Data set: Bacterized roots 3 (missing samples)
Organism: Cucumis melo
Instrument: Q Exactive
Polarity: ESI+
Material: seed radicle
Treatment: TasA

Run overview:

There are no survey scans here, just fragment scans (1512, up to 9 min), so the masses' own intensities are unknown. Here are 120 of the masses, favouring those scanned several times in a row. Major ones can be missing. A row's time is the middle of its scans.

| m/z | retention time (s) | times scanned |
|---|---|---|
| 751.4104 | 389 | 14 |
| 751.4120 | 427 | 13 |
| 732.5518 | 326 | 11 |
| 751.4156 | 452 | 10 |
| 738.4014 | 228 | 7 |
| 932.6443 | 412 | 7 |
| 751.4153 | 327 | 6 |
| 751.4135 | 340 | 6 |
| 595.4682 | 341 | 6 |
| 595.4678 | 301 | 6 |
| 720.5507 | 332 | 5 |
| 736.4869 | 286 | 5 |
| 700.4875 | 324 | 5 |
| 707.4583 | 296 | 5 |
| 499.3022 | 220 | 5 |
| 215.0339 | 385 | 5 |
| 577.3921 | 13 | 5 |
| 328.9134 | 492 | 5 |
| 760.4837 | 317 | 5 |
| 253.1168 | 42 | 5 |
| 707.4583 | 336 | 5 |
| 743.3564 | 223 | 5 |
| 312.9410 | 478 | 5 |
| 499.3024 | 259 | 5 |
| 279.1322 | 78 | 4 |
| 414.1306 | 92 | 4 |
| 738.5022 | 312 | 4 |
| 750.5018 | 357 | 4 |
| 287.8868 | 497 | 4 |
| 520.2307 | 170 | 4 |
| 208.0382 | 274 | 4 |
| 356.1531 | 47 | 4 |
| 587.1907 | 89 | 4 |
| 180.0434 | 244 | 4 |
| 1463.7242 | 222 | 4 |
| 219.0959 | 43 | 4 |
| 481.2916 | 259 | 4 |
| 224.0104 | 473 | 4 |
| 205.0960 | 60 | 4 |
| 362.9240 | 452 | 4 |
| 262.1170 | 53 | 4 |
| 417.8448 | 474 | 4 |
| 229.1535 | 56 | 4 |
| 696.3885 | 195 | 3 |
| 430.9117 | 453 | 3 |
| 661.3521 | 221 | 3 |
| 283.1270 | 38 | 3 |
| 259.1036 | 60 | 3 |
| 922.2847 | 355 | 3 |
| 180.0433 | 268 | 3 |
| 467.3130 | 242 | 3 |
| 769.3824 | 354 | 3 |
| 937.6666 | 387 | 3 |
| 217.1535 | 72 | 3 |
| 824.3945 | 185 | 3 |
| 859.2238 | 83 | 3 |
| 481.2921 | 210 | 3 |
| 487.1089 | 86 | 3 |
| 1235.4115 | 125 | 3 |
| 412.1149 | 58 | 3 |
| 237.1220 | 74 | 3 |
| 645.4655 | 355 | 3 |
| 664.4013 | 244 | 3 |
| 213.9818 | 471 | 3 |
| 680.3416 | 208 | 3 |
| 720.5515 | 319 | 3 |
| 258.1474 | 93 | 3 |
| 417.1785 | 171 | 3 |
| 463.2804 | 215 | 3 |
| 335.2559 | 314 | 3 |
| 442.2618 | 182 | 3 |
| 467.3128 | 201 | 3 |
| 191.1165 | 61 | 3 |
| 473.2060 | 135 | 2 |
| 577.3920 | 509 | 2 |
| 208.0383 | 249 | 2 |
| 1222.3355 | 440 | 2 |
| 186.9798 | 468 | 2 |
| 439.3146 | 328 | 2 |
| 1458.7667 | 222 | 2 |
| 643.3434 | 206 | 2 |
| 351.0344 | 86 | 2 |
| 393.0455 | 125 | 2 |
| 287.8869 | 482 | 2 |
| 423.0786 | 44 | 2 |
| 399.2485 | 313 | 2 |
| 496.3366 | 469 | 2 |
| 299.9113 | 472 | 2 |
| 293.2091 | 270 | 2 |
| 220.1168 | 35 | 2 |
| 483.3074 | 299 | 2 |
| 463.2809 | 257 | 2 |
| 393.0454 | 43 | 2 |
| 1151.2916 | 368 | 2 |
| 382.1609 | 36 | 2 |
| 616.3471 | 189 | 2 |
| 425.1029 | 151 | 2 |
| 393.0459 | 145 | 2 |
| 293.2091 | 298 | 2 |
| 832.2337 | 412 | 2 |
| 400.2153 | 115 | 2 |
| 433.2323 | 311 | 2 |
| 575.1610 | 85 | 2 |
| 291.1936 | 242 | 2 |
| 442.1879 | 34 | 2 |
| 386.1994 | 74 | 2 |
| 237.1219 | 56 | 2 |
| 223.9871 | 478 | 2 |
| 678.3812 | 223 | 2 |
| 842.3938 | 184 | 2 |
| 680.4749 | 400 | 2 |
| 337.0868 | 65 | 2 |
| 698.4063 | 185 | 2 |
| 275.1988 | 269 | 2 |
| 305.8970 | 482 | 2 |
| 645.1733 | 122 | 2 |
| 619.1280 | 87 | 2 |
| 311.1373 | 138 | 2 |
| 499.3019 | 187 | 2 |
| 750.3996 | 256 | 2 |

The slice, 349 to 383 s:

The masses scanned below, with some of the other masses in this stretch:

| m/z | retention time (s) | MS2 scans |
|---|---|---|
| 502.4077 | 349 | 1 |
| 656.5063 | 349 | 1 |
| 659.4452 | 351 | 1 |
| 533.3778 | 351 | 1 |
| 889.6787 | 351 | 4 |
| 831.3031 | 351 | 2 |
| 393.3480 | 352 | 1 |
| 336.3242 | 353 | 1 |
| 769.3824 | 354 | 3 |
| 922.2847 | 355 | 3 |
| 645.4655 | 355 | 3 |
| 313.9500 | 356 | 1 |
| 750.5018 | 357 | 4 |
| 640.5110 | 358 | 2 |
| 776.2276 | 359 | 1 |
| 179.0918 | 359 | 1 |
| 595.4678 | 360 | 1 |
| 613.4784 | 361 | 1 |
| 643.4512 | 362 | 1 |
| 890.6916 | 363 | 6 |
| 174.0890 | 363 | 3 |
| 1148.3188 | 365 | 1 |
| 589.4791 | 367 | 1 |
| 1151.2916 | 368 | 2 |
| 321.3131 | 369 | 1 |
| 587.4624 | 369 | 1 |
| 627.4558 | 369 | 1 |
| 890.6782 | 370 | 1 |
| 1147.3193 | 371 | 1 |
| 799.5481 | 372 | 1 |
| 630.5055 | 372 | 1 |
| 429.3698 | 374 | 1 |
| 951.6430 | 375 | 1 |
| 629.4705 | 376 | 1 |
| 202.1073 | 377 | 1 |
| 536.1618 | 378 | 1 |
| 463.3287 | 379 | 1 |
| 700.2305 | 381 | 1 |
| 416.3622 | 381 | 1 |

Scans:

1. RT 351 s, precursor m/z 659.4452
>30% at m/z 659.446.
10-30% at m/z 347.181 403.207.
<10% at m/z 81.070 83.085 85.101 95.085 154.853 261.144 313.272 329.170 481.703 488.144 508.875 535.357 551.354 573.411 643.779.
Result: C37H64NaO8+; most likely C37H64O8 as [M+Na]+. No structure assigned. Estimated probability 0.71.
Peaks: m/z 81.070 C6H9+; m/z 95.085 C7H11+; m/z 261.144 C14H22NaO3+; m/z 313.272 C19H37O3+; m/z 329.170 C18H26NaO4+; m/z 347.181 C18H28NaO5+; m/z 403.207 C21H32NaO6+; m/z 535.357 C29H52NaO7+ (C8H12O lost); m/z 551.354 C31H51O8+ (C6H13Na lost); m/z 573.411 C35H57O6+; m/z 659.446 precursor

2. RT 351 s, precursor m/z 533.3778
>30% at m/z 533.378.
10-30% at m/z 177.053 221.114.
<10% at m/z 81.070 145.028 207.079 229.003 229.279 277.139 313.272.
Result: Low-mass fragments fit 81.070 C6H9+. Formula candidates: C30H54NaO6+, score 0.24.

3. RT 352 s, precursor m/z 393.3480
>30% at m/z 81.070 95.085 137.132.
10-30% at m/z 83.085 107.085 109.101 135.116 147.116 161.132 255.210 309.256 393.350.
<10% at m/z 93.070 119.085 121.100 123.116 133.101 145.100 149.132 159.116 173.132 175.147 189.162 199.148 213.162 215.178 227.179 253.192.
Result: Low-mass fragments fit 161.132 C12H17+, 159.116 C12H15+, 149.132 C11H17+, 147.116 C11H15+, 145.100 C11H13+, 137.132 C10H17+, 135.116 C10H15+, 123.116 C9H15+, 121.100 C9H13+, 119.085 C9H11+, 109.101 C8H13+, 107.085 C8H11+, 95.085 C7H11+, 93.070 C7H9+, 83.085 C6H11+, 81.070 C6H9+. Formula candidates: C29H45+, score 0.38.

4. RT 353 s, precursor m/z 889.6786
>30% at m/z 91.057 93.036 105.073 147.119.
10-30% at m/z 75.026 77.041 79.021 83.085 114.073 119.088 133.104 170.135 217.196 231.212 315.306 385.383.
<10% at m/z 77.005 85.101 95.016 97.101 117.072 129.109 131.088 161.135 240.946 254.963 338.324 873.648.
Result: Low-mass fragments fit 97.101 C7H13+, 85.101 C6H13+, 83.085 C6H11+.

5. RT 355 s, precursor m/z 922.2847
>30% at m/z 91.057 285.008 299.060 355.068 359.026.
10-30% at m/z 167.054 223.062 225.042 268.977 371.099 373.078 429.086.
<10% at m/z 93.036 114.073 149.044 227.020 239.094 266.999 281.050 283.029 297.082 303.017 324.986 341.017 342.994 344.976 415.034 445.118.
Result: Reads as siloxane background ion. Estimated probability 0.95.

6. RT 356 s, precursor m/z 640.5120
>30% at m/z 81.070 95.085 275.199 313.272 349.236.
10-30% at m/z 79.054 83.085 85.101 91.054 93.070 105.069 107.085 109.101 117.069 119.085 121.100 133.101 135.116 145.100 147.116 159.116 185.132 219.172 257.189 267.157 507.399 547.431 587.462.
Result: Tentative composition C37H70NO7+.
Peaks: m/z 79.054 C6H7+; m/z 81.070 C6H9+; m/z 83.085 C6H11+; m/z 85.101 C6H13+; m/z 91.054 C7H7+; m/z 93.070 C7H9+; m/z 95.085 C7H11+; m/z 105.069 C8H9+; m/z 107.085 C8H11+; m/z 109.101 C8H13+; m/z 117.069 C9H9+; m/z 119.085 C9H11+; m/z 121.100 C9H13+; m/z 133.101 C10H13+; m/z 135.116 C10H15+; m/z 145.100 C11H13+; m/z 147.116 C11H15+; m/z 159.116 C12H15+; m/z 185.132 C14H17+; m/z 219.172 C15H23O+; m/z 257.189 C18H25O+; m/z 267.157 C15H23O4+; m/z 275.199 C18H27O2+; m/z 313.272 C19H37O3+; m/z 349.236 C21H33O4+; m/z 547.431 C34H59O5+; m/z 587.462 C37H63O5+ (2 H2O + NH3 lost)

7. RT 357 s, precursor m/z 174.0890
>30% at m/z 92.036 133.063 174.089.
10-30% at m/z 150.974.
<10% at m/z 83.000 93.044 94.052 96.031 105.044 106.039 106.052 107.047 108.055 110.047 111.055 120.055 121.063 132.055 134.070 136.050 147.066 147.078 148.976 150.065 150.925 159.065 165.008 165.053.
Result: Mass differences fit HCN to 147.078. Low-mass fragments fit 134.070 C7H8N3+, 132.055 C7H6N3+.

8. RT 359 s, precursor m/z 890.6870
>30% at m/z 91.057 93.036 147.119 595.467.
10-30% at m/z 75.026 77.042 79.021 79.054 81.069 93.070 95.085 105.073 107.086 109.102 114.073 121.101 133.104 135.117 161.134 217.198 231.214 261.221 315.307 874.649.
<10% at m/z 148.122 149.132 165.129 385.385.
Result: Low-mass fragments fit 121.101 C9H13+, 95.085 C7H11+, 81.069 C6H9+, 79.054 C6H7+.

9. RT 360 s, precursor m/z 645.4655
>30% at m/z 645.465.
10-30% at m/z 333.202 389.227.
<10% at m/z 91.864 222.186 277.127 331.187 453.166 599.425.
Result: C37H66NaO7+; most likely C37H66O7 as [M+Na]+. No structure assigned. Estimated probability 0.70.
Ranked candidates for C37H66O7 [M+Na]+: Bullatacin, CCCCCCCCCCC(O)C1CCC(C2CCC(C(O)CCCCCCCCCCC(O)CC3=CC(C)OC3=O)O2)O1 0.27; other 0.73
Peaks: m/z 277.127 C12H21O7+; m/z 331.187 C18H28NaO4+; m/z 333.202 C18H30NaO4+; m/z 389.227 C21H34NaO5+; m/z 599.425 C35H60NaO6+ (C2H6O lost); m/z 645.465 precursor

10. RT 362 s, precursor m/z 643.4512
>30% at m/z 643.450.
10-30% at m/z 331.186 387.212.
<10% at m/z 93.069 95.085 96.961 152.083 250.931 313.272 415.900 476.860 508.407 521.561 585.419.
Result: Tentative composition C37H64NaO7+. Estimated probability 0.67.
Peaks: m/z 93.069 C7H9+; m/z 95.085 C7H11+; m/z 313.272 C19H37O3+; m/z 331.186 C18H28NaO4+; m/z 387.212 C21H32NaO5+; m/z 643.450 precursor

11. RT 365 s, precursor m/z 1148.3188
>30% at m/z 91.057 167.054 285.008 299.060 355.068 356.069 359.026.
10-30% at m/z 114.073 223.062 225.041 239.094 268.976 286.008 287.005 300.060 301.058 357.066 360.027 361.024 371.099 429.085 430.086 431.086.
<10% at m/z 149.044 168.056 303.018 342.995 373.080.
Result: Reads as siloxane background ion. Estimated probability 0.95.

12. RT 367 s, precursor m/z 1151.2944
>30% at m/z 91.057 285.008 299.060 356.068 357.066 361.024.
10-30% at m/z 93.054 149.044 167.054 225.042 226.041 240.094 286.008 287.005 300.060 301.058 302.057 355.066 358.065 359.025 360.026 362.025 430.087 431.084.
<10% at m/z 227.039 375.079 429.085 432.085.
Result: Low-mass fragments fit 93.054 C3H9O3+.

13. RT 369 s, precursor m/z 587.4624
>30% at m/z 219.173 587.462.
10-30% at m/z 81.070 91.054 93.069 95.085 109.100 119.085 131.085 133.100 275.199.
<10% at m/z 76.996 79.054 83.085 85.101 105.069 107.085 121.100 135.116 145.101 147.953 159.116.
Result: Tentative composition C37H63O5+. Another ion of the same compound would help confirm this. Estimated probability 0.56.
Peaks: m/z 79.054 C6H7+; m/z 81.070 C6H9+; m/z 83.085 C6H11+; m/z 85.101 C6H13+; m/z 91.054 C7H7+; m/z 93.069 C7H9+; m/z 95.085 C7H11+; m/z 105.069 C8H9+; m/z 107.085 C8H11+; m/z 109.100 C8H13+; m/z 119.085 C9H11+; m/z 121.100 C9H13+; m/z 131.085 C10H11+; m/z 133.100 C10H13+; m/z 135.116 C10H15+; m/z 145.101 C11H13+; m/z 159.116 C12H15+; m/z 219.173 C15H23O+; m/z 275.199 C18H27O2+; m/z 587.462 precursor

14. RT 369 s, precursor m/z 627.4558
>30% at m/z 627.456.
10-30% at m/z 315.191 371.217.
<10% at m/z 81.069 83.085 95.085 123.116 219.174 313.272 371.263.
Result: Tentative composition C37H64NaO6+.
Peaks: m/z 313.272 C19H37O3+; m/z 315.191 C18H28NaO3+; m/z 371.217 C21H32NaO4+; m/z 627.456 precursor

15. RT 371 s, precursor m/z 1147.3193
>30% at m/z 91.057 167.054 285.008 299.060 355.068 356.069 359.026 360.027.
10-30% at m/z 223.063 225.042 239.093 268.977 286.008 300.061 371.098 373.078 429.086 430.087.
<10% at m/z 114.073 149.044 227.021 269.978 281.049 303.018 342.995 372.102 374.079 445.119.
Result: Reads as siloxane background ion. Estimated probability 0.95.

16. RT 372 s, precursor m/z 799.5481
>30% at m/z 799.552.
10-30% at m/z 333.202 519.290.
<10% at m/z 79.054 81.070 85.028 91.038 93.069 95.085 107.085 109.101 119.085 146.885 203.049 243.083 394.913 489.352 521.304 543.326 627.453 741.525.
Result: Low-mass fragments fit 119.085 C9H11+, 109.101 C8H13+, 107.085 C8H11+, 95.085 C7H11+, 93.069 C7H9+, 91.038 C3H7O3+, 85.028 C4H5O2+, 81.070 C6H9+, 79.054 C6H7+.

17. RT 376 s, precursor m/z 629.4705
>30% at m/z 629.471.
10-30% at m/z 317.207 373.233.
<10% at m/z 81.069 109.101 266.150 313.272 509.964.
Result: Tentative composition C37H66NaO6+.
Peaks: m/z 81.069 C6H9+; m/z 313.272 C19H37O3+; m/z 317.207 C18H30NaO3+; m/z 373.233 C21H34NaO4+; m/z 629.471 precursor

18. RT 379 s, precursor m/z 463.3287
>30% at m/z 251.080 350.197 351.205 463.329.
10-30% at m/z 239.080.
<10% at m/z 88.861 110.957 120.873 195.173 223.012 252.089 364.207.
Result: Tentatively 1,4-bis(octylamino)anthracene-9,10-dione, CCCCCCCCNc1ccc(NCCCCCCCC)c2c1C(=O)c1ccccc1C2=O or a related isomer (C30H42N2O2, [M+H]+). Estimated probability 0.53. Class: Anthracenes.
Ranked candidates for C30H42N2O2 [M+H]+: 1,4-bis(octylamino)anthracene-9,10-dione, CCCCCCCCNc1ccc(NCCCCCCCC)c2c1C(=O)c1ccccc1C2=O 0.26; 1,4-bis(2-ethylhexylamino)anthracene-9,10-dione, CCCCC(CC)CNc1ccc(NCC(CC)CCCC)c2c1C(=O)c1ccccc1C2=O 0.26; other 0.48
Peaks: m/z 239.080 C14H11N2O2+; m/z 251.080 C15H11N2O2+; m/z 350.197 C22H26N2O2+•; m/z 351.205 C22H27N2O2+ (C8H16 lost); m/z 463.329 precursor

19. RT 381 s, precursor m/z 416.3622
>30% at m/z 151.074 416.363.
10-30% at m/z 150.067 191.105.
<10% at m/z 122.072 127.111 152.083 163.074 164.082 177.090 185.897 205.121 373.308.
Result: Formula candidates: C24H51NO2P+, score 0.13.

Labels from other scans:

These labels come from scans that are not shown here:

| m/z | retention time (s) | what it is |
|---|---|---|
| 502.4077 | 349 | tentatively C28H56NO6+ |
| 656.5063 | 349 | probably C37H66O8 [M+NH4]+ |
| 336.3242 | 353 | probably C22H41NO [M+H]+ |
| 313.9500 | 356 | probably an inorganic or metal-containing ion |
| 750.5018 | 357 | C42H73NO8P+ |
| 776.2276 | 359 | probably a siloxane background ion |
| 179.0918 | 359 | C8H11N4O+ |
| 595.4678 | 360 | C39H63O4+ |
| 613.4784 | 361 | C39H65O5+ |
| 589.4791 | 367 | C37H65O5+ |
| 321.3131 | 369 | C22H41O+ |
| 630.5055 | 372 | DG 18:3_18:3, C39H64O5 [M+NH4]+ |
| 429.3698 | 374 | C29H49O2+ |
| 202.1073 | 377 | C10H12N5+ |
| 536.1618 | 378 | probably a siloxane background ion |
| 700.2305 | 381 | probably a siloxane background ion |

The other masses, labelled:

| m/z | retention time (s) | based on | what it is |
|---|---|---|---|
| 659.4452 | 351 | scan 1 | probably C37H64O8 [M+Na]+ |
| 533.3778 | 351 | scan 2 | unknown |
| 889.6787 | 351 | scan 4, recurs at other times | unknown (perhaps background, or a peak's tail) |
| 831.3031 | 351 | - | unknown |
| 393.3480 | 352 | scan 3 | unknown |
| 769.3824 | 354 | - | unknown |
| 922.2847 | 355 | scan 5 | probably a siloxane background ion |
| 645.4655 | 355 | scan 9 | probably C37H66O7 [M+Na]+ |
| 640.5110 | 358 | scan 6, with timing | probably [M+NH4]+ of the molecule that gives 645.4655 (C37H66O7) |
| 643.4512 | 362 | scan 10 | tentatively C37H64NaO7+ |
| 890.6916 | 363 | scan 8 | unknown |
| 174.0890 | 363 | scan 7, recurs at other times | unknown (perhaps background, or a peak's tail) |
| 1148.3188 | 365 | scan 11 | probably a siloxane background ion |
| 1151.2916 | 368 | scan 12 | unknown |
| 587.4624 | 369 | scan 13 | tentatively C37H63O5+ |
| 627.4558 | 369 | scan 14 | tentatively C37H64NaO6+ |
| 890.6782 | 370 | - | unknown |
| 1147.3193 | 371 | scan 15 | probably a siloxane background ion |
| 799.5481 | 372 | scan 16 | unknown |
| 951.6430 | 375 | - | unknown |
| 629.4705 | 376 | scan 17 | tentatively C37H66NaO6+ |
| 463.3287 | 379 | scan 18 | tentatively 1,4-bis(octylamino)anthracene-9,10-dione or an isomer, C30H42N2O2 [M+H]+, usually a lab contaminant |
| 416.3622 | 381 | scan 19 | unknown |

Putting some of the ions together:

- At 355 s, 2 masses probably come from one molecule, C37H66O7: 645.4655 [M+Na]+ and 640.5110 [M+NH4]+.